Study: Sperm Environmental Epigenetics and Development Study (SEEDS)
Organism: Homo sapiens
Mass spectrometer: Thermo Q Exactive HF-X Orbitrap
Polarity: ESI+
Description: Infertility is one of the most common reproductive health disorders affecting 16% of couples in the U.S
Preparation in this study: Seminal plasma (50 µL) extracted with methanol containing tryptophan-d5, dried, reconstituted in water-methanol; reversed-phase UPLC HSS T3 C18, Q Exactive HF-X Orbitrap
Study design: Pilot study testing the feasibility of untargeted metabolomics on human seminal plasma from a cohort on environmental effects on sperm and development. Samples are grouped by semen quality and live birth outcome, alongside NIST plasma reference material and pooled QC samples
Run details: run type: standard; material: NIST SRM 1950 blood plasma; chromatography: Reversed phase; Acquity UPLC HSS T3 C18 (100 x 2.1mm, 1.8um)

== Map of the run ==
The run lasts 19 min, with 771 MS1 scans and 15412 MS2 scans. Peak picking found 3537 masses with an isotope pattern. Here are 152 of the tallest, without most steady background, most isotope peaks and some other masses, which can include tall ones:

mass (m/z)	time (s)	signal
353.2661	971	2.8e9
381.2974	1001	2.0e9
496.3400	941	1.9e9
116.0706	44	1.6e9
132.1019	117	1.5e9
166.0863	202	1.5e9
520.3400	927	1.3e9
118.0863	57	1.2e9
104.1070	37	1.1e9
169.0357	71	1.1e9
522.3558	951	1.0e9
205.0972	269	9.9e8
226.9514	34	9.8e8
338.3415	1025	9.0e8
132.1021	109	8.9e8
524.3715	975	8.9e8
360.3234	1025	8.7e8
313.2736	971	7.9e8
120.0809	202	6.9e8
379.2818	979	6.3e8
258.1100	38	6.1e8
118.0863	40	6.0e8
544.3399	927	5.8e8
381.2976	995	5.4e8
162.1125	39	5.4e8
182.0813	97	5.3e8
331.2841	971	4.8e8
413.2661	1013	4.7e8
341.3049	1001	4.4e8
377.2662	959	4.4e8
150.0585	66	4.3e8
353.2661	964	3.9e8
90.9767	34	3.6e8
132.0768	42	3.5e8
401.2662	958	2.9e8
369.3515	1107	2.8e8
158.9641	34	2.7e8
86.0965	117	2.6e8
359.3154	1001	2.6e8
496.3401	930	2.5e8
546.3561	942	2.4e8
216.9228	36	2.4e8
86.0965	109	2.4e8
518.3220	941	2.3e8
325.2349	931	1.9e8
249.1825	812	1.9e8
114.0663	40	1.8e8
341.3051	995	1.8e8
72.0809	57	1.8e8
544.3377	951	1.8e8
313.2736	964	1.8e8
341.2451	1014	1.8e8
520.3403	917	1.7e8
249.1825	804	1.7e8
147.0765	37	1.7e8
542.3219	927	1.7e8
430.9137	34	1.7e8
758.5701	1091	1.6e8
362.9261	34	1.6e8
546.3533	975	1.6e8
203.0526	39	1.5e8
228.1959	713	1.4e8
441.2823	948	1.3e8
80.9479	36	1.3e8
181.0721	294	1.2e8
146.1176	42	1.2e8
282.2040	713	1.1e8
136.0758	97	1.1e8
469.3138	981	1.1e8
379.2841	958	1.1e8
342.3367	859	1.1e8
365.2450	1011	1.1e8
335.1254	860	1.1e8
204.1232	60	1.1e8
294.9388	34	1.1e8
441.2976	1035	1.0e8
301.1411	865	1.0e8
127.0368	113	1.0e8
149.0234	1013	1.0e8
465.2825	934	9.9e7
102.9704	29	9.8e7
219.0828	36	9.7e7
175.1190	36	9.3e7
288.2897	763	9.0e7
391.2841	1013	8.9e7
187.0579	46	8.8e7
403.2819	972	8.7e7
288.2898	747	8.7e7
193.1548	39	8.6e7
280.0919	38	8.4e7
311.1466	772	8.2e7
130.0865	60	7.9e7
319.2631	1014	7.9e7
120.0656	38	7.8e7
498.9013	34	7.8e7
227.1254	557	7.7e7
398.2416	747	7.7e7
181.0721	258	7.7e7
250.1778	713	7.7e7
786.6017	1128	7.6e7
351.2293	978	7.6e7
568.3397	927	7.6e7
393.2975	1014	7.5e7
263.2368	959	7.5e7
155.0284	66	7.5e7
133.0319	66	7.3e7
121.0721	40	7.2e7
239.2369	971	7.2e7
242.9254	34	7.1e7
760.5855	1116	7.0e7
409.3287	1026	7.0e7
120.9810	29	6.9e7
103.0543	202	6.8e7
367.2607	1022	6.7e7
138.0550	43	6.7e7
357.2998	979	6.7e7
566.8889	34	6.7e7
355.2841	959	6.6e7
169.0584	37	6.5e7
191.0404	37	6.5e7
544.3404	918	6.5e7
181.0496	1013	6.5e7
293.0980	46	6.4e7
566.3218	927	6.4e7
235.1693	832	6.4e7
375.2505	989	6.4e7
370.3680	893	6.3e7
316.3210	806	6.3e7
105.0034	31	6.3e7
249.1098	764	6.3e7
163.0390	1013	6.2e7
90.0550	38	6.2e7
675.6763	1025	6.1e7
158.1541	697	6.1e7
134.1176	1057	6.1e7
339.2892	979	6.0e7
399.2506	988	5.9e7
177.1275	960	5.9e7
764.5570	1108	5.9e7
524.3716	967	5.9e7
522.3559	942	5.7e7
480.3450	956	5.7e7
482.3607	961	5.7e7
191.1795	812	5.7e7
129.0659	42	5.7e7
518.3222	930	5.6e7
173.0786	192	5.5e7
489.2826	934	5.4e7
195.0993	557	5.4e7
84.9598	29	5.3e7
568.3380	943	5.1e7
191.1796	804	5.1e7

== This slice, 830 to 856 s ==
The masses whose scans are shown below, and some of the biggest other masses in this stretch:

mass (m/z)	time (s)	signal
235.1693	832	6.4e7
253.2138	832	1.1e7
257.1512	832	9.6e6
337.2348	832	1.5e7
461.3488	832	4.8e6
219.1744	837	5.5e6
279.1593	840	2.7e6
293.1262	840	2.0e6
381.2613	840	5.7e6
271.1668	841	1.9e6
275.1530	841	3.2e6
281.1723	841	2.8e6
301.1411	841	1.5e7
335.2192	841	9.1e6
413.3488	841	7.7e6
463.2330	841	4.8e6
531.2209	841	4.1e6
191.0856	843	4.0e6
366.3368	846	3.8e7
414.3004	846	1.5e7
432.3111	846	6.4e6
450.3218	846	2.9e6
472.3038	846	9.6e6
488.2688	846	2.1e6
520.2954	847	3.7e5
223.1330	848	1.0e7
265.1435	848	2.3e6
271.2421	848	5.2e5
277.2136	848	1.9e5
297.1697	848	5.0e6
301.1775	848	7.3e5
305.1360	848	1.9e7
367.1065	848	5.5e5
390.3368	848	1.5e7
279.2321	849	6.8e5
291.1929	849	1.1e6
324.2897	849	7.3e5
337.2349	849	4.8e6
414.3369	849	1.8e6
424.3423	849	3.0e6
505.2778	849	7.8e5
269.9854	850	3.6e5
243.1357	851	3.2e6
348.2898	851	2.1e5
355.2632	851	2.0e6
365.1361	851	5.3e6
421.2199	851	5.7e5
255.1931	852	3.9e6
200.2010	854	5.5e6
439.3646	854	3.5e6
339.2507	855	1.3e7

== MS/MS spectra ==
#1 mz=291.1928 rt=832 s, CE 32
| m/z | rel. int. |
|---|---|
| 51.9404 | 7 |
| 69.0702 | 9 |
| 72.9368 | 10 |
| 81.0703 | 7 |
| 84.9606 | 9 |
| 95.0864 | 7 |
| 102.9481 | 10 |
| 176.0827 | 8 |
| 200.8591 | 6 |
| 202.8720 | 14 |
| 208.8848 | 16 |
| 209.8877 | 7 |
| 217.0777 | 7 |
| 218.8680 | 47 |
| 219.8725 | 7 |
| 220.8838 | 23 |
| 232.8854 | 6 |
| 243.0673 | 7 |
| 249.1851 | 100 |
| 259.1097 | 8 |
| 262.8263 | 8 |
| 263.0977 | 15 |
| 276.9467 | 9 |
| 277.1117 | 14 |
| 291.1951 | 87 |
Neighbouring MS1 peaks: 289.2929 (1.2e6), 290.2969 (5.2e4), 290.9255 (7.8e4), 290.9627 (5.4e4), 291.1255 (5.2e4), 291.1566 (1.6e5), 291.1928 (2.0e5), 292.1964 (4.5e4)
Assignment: Likely inorganic or metal-containing ion. A better scan would help confirm this. The spectrum may be mixed.

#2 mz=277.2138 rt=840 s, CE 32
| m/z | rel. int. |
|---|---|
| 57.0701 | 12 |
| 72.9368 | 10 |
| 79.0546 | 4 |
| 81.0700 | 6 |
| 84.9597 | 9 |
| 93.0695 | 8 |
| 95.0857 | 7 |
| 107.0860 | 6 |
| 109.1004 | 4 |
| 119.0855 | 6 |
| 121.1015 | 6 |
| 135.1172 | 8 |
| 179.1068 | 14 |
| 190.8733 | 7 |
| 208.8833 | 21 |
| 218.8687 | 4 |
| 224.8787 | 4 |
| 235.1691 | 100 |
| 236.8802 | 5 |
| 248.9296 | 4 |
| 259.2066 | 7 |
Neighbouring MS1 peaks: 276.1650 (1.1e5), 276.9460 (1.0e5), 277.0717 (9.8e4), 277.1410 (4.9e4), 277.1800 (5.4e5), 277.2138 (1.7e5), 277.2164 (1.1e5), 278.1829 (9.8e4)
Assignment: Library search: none. No formula scored well. Fragments with one fitting formula: 95.0857 C7H11+, 81.0700 C6H9+, 57.0701 C4H9+. The spectrum may be mixed.

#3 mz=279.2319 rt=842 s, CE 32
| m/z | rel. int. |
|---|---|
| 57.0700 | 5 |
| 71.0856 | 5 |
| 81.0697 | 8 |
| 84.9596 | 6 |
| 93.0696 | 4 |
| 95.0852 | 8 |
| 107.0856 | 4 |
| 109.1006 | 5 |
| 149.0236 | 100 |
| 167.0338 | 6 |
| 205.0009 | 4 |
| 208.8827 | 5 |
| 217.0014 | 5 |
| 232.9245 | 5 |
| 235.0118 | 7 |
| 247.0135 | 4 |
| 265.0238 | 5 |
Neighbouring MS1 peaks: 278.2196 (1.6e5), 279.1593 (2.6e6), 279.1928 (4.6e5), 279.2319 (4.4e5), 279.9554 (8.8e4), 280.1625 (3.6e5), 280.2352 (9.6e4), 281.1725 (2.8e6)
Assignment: Composition C18H31O2+; not identified further. A better scan would help confirm this. Some main peaks are unassigned, so the spectrum may be mixed. The spectrum may be mixed.

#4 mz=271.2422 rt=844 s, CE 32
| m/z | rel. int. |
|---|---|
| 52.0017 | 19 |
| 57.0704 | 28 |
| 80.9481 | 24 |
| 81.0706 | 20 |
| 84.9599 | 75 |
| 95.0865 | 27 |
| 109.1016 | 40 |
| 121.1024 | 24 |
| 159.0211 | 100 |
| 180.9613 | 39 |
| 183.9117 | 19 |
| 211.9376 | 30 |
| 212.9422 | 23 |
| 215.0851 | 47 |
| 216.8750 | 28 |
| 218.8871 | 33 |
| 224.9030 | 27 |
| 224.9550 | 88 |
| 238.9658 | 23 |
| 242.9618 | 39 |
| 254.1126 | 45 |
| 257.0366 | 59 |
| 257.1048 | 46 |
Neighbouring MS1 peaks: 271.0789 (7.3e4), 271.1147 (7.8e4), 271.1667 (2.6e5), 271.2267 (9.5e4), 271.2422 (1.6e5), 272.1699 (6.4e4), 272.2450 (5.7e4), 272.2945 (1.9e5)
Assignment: Composition C20H31+; not identified further. A better scan would help confirm this. Some main peaks are unassigned, so the spectrum may be mixed. The spectrum may be mixed.

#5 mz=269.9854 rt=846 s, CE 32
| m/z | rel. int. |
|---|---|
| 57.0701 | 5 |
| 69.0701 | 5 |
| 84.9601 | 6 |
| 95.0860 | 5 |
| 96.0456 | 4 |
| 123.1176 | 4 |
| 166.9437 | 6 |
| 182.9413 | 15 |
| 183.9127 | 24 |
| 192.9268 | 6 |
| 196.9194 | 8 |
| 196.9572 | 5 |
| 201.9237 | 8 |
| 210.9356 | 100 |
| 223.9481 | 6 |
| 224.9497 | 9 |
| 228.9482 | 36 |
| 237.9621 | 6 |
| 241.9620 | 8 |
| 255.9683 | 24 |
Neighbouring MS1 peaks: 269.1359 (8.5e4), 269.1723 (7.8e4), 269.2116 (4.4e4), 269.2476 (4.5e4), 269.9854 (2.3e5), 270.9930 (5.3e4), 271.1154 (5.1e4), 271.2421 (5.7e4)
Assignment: Likely inorganic or metal-containing ion.

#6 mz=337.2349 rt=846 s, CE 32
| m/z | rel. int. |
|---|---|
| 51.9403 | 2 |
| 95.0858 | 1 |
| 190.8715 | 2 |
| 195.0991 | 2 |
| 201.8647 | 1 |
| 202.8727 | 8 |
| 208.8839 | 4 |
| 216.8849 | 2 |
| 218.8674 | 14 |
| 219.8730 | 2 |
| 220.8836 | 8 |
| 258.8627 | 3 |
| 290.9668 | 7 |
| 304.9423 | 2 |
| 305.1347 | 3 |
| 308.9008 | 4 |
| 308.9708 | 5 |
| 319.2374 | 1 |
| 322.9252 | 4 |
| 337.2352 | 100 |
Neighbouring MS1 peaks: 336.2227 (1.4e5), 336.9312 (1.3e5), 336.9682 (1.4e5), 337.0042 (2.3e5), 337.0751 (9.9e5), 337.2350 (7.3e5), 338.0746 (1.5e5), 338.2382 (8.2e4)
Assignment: Composition C18H34NaO4+; not identified further. This ion alone may not settle the call. The spectrum may be mixed.

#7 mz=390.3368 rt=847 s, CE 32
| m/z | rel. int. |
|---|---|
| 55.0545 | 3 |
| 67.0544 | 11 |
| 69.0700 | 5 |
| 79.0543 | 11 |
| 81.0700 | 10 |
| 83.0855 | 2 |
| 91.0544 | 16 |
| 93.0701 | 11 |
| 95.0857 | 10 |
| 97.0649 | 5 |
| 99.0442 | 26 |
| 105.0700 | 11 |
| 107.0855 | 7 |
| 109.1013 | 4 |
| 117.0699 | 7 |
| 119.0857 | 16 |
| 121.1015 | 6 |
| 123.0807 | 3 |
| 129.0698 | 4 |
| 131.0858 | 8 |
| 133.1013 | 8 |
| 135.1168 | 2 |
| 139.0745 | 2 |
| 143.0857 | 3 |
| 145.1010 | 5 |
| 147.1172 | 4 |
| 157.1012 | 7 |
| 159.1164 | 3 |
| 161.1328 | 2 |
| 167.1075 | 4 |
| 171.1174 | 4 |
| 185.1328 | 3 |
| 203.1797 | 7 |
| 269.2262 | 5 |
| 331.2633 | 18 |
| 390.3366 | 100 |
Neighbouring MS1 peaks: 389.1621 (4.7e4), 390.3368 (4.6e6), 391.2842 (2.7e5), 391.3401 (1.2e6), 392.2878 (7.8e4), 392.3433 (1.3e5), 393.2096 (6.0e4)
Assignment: Likely the lipid FA 20:4 ester of choline (C25H44NO2, [M]+).
Annotated peaks: 55.0545 = C4H7+ | 67.0544 = C5H7+ | 69.0700 = C5H9+ | 79.0543 = C6H7+ | 81.0700 = C6H9+ | 83.0855 = C6H11+ | 91.0544 = C7H7+ | 93.0701 = C7H9+ | 95.0857 = C7H11+ | 97.0649 = C6H9O+ | 99.0442 = C5H7O2+ | 105.0700 = C8H9+ | 107.0855 = C8H11+ | 109.1013 = C8H13+ | 117.0699 = C9H9+ | 119.0857 = C9H11+ | 121.1015 = C9H13+ | 123.0807 = C8H11O+ | 129.0698 = C10H9+ | 131.0858 = C10H11+ | 133.1013 = C10H13+ | 135.1168 = C10H15+ | 139.0745 = C8H11O2+ | 143.0857 = C11H11+ | 145.1010 = C11H13+ | 147.1172 = C11H15+ | 157.1012 = C12H13+ | 159.1164 = C12H15+ | 161.1328 = C12H17+ | 167.1075 = C10H15O2+ | 171.1174 = C13H15+ | 185.1328 = C14H17+ | 203.1797 = C15H23+ | 331.2633 = C22H35O2+ | 390.3366 = C25H44NO2+ precursor

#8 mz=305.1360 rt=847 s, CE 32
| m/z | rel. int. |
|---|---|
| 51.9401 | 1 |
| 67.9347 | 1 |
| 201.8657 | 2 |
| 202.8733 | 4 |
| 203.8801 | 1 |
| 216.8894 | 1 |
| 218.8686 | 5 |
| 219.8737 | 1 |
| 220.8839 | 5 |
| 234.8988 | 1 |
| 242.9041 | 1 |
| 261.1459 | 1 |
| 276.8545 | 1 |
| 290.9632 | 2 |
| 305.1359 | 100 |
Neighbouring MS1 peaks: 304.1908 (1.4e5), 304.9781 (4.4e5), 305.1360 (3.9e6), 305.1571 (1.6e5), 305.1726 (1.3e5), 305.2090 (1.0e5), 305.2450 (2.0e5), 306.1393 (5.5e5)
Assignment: Composition C15H22NaO5+; not identified further. This ion alone may not settle the call.

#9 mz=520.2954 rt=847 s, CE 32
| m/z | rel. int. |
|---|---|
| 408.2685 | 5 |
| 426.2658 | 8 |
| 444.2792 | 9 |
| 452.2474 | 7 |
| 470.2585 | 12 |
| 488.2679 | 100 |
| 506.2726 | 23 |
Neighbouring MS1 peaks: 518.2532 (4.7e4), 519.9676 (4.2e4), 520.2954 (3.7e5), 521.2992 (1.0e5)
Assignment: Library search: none. No formula scored well.

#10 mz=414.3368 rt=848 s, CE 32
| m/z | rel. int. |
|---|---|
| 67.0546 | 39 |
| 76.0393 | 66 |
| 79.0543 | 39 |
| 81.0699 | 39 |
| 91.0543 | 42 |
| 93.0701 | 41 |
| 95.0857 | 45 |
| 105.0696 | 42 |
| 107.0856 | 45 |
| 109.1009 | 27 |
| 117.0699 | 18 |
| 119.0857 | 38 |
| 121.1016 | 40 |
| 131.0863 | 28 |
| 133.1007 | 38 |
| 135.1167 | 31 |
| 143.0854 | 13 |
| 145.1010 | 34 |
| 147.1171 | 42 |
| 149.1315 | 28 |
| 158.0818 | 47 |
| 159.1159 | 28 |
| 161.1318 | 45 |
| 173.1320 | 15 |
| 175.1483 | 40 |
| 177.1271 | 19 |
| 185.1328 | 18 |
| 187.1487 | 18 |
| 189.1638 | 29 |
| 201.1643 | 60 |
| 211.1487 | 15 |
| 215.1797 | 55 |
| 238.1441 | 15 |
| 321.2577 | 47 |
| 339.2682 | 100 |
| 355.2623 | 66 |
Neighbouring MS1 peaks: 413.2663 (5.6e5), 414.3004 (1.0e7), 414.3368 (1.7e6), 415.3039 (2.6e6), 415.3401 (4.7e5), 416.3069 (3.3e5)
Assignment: Tentative composition C27H44NO2+. Class: Steroids and steroid derivatives. The spectrum may be mixed.
Annotated peaks: 67.0546 = C5H7+ | 76.0393 = C2H6NO2+ | 79.0543 = C6H7+ | 81.0699 = C6H9+ | 91.0543 = C7H7+ | 93.0701 = C7H9+ | 95.0857 = C7H11+ | 105.0696 = C8H9+ | 107.0856 = C8H11+ | 109.1009 = C8H13+ | 117.0699 = C9H9+ | 119.0857 = C9H11+ | 121.1016 = C9H13+ | 131.0863 = C10H11+ | 133.1007 = C10H13+ | 135.1167 = C10H15+ | 143.0854 = C11H11+ | 145.1010 = C11H13+ | 147.1171 = C11H15+ | 161.1318 = C12H17+ | 173.1320 = C13H17+ | 175.1483 = C13H19+ | 177.1271 = C12H17O+ | 185.1328 = C14H17+ | 187.1487 = C14H19+ | 189.1638 = C14H21+ | 201.1643 = C15H21+ | 211.1487 = C16H19+ | 215.1797 = C16H23+ | 321.2577 = C24H33+ | 339.2682 = C24H35O+ | 355.2623 = C24H35O2+

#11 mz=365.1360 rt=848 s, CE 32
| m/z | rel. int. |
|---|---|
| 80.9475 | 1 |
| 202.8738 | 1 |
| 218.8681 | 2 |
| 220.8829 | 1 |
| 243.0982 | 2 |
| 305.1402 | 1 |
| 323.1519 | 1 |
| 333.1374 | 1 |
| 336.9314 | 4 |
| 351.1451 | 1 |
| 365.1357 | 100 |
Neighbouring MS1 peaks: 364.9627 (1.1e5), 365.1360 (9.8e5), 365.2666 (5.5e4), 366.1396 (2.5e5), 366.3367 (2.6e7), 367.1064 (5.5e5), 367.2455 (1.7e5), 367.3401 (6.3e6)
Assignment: Composition C20H22NaO5+; not identified further. This ion alone may not settle the call.

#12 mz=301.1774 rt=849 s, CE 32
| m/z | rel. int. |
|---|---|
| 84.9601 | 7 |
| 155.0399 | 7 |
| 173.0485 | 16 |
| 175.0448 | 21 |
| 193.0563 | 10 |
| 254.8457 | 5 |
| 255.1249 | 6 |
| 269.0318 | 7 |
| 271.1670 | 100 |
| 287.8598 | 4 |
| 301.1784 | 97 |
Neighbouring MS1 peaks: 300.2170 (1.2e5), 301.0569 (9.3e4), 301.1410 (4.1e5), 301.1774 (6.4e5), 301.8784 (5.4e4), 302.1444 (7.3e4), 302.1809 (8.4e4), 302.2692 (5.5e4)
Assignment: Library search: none. No formula scored well. Neutral losses: CH2O to 271.1670.

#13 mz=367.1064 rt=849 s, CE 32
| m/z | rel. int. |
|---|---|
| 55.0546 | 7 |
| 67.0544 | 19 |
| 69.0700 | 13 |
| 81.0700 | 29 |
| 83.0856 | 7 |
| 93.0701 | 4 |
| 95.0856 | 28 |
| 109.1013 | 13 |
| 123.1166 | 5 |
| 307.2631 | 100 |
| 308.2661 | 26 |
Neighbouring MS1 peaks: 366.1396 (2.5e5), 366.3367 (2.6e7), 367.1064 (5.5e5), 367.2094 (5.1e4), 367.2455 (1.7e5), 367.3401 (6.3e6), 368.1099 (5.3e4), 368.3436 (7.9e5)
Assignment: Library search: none. No formula scored well. Fragments with one fitting formula: 123.1166 C9H15+, 109.1013 C8H13+, 95.0856 C7H11+, 83.0856 C6H11+, 81.0700 C6H9+, 69.0700 C5H9+, 67.0544 C5H7+, 55.0546 C4H7+. The spectrum may be mixed.

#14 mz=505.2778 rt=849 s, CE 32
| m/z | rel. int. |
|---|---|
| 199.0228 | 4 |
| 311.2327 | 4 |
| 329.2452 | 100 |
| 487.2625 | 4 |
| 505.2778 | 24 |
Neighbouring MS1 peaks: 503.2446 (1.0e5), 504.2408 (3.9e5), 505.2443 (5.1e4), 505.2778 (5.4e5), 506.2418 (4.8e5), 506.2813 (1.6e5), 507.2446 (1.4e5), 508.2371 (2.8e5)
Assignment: Likely formula C26H42O8 ([M+Na]+, ion C26H42NaO8+).
Annotated peaks: 329.2452 = C20H34NaO2+ | 505.2778 = C26H42NaO8+ precursor

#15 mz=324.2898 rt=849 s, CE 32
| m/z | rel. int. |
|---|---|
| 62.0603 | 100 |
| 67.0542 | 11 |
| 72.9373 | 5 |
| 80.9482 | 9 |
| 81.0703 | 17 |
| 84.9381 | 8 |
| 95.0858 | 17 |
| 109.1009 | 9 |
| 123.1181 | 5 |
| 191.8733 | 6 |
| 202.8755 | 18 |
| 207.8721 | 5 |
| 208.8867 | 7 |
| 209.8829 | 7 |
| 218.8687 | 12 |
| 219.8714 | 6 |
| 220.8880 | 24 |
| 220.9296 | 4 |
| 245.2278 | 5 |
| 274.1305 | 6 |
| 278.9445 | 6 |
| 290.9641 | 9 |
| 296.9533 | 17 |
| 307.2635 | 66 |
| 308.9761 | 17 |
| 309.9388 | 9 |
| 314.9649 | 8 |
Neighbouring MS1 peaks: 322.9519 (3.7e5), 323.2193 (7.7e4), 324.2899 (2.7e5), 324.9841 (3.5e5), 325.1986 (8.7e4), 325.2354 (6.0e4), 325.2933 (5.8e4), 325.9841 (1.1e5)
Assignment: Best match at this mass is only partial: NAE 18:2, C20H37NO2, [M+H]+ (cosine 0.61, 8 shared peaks). Ranked ion formulas (unconfirmed): C20H38NO2+ 0.84. If right, neutral C20H37NO2, [M+H]+. Assuming C20H38NO2+: assigned product ions: 307.2635 C20H35O2+, 109.1009 C8H13+, 95.0858 C7H11+, 81.0703 C6H9+, 67.0542 C5H7+, 62.0603 C2H8NO+. Neutral losses: NH3 to 307.2635. The spectrum may be mixed.

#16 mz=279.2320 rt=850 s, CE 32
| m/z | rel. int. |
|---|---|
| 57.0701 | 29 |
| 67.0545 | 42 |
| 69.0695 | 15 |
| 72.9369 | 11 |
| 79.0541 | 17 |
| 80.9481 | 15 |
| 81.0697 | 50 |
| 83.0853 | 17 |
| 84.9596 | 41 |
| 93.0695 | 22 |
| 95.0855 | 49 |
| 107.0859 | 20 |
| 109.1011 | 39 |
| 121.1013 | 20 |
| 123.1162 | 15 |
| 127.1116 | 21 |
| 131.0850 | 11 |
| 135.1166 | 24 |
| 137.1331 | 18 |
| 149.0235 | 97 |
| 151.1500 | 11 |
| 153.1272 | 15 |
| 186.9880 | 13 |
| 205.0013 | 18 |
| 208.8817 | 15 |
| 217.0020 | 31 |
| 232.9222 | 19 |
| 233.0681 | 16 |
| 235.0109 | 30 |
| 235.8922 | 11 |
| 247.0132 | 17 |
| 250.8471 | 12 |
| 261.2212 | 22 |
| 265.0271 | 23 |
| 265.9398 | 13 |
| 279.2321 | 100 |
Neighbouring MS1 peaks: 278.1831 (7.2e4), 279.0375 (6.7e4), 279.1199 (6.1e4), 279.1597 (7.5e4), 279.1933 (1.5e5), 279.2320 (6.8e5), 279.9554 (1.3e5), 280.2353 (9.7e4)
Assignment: Composition C18H31O2+; not identified further.
Annotated peaks: 57.0701 = C4H9+ | 67.0545 = C5H7+ | 69.0695 = C5H9+ | 79.0541 = C6H7+ | 81.0697 = C6H9+ | 83.0853 = C6H11+ | 93.0695 = C7H9+ | 95.0855 = C7H11+ | 107.0859 = C8H11+ | 109.1011 = C8H13+ | 121.1013 = C9H13+ | 123.1162 = C9H15+ | 127.1116 = C8H15O+ | 131.0850 = C10H11+ | 135.1166 = C10H15+ | 137.1331 = C10H17+ | 153.1272 = C10H17O+ | 261.2212 = C18H29O+ | 279.2321 = C18H31O2+ precursor

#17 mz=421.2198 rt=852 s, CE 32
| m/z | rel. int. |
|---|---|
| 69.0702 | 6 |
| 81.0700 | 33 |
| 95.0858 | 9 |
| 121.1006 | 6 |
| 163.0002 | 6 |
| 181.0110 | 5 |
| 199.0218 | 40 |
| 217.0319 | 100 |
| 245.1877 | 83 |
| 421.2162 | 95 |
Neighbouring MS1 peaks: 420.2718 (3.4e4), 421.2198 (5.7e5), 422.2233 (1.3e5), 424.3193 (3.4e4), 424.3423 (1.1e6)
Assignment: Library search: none. Ranked ion formulas (unconfirmed): C21H34NaO7+ 0.66. If right, neutral C21H34O7, [M+Na]+. Assuming C21H34NaO7+: fragment formulas: 245.1877 C15H26NaO+, 217.0319 C6H10NaO7+, 199.0218 C6H8NaO6+, 181.0110 C6H6NaO5+, 163.0002 C6H4NaO4+, 121.1006 C9H13+, 95.0858 C7H11+, 81.0700 C6H9+, 69.0702 C5H9+. Neutral losses: C6H8O6 to 245.1877.

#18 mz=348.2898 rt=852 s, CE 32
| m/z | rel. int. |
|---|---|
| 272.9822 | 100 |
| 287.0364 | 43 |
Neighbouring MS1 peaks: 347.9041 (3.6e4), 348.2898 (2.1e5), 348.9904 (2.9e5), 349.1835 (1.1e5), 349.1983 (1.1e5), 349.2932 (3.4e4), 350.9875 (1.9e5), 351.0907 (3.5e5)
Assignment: Composition C22H38NO2+; not identified further. A better scan would help confirm this. The spectrum may be mixed.

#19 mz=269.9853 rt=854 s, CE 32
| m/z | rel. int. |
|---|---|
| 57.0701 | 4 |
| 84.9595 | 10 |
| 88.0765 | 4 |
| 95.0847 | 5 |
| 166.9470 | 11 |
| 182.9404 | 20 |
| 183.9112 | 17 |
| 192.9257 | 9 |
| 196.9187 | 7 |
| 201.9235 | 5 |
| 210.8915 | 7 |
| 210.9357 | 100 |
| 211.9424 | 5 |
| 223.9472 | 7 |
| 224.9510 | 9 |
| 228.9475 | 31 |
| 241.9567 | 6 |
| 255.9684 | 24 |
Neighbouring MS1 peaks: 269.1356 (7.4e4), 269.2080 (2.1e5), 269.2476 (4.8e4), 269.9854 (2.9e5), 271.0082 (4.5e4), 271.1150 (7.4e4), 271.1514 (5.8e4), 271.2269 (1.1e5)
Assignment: Likely inorganic or metal-containing ion.

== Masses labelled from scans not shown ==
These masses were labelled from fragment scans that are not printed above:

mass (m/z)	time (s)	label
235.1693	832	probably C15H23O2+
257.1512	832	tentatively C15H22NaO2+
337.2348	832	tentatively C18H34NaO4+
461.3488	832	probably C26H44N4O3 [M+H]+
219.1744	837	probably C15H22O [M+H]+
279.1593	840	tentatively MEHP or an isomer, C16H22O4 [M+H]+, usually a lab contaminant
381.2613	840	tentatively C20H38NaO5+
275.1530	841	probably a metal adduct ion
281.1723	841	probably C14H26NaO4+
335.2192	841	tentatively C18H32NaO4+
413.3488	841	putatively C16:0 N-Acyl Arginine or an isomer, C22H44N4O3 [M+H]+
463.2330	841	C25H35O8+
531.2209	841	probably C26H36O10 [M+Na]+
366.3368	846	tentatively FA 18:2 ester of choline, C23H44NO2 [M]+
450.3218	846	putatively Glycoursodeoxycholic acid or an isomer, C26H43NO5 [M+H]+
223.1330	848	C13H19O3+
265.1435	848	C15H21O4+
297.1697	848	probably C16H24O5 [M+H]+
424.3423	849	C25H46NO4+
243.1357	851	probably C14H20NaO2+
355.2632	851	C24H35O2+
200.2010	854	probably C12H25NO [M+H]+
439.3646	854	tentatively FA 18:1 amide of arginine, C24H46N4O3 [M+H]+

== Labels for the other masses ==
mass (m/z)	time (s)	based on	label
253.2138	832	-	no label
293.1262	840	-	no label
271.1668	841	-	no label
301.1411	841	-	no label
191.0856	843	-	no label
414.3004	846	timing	probably [M+H-2H2O]+ of the molecule that gives 450.3218 (putatively Glycoursodeoxycholic acid or an isomer)
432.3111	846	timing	probably [M+H-H2O]+ of the molecule that gives 450.3218 (putatively Glycoursodeoxycholic acid or an isomer)
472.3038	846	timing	probably [M+Na]+ of the molecule that gives 450.3218 (putatively Glycoursodeoxycholic acid or an isomer)
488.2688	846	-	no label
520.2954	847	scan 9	no label
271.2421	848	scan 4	probably C20H31+ (the spectrum may be mixed)
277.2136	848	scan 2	no label
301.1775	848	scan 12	no label
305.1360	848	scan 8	probably C15H22NaO5+
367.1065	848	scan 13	no label
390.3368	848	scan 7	likely FA 20:4 ester of choline, C25H44NO2 [M]+
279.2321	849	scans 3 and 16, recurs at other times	probably C18H31O2+ (the spectrum may be mixed) (perhaps background, or a peak's tail)
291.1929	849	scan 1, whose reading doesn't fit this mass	no label
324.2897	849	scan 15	no label
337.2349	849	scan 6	probably C18H34NaO4+ (the spectrum may be mixed)
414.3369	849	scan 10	tentatively C27H44NO2+ (the spectrum may be mixed)
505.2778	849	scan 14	probably C26H42O8 [M+Na]+
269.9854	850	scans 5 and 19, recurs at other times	probably an inorganic or metal-containing ion (perhaps background, or a peak's tail)
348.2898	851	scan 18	probably C22H38NO2+ (the spectrum may be mixed)
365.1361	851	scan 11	probably C20H22NaO5+
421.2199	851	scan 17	no label
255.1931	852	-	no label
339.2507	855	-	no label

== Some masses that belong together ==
- At 846 s, 4 masses probably come from one molecule, putatively Glycoursodeoxycholic acid or an isomer (C26H43NO5): 450.3218 [M+H]+, 472.3038 [M+Na]+, 432.3111 [M+H-H2O]+ and 414.3004 [M+H-2H2O]+.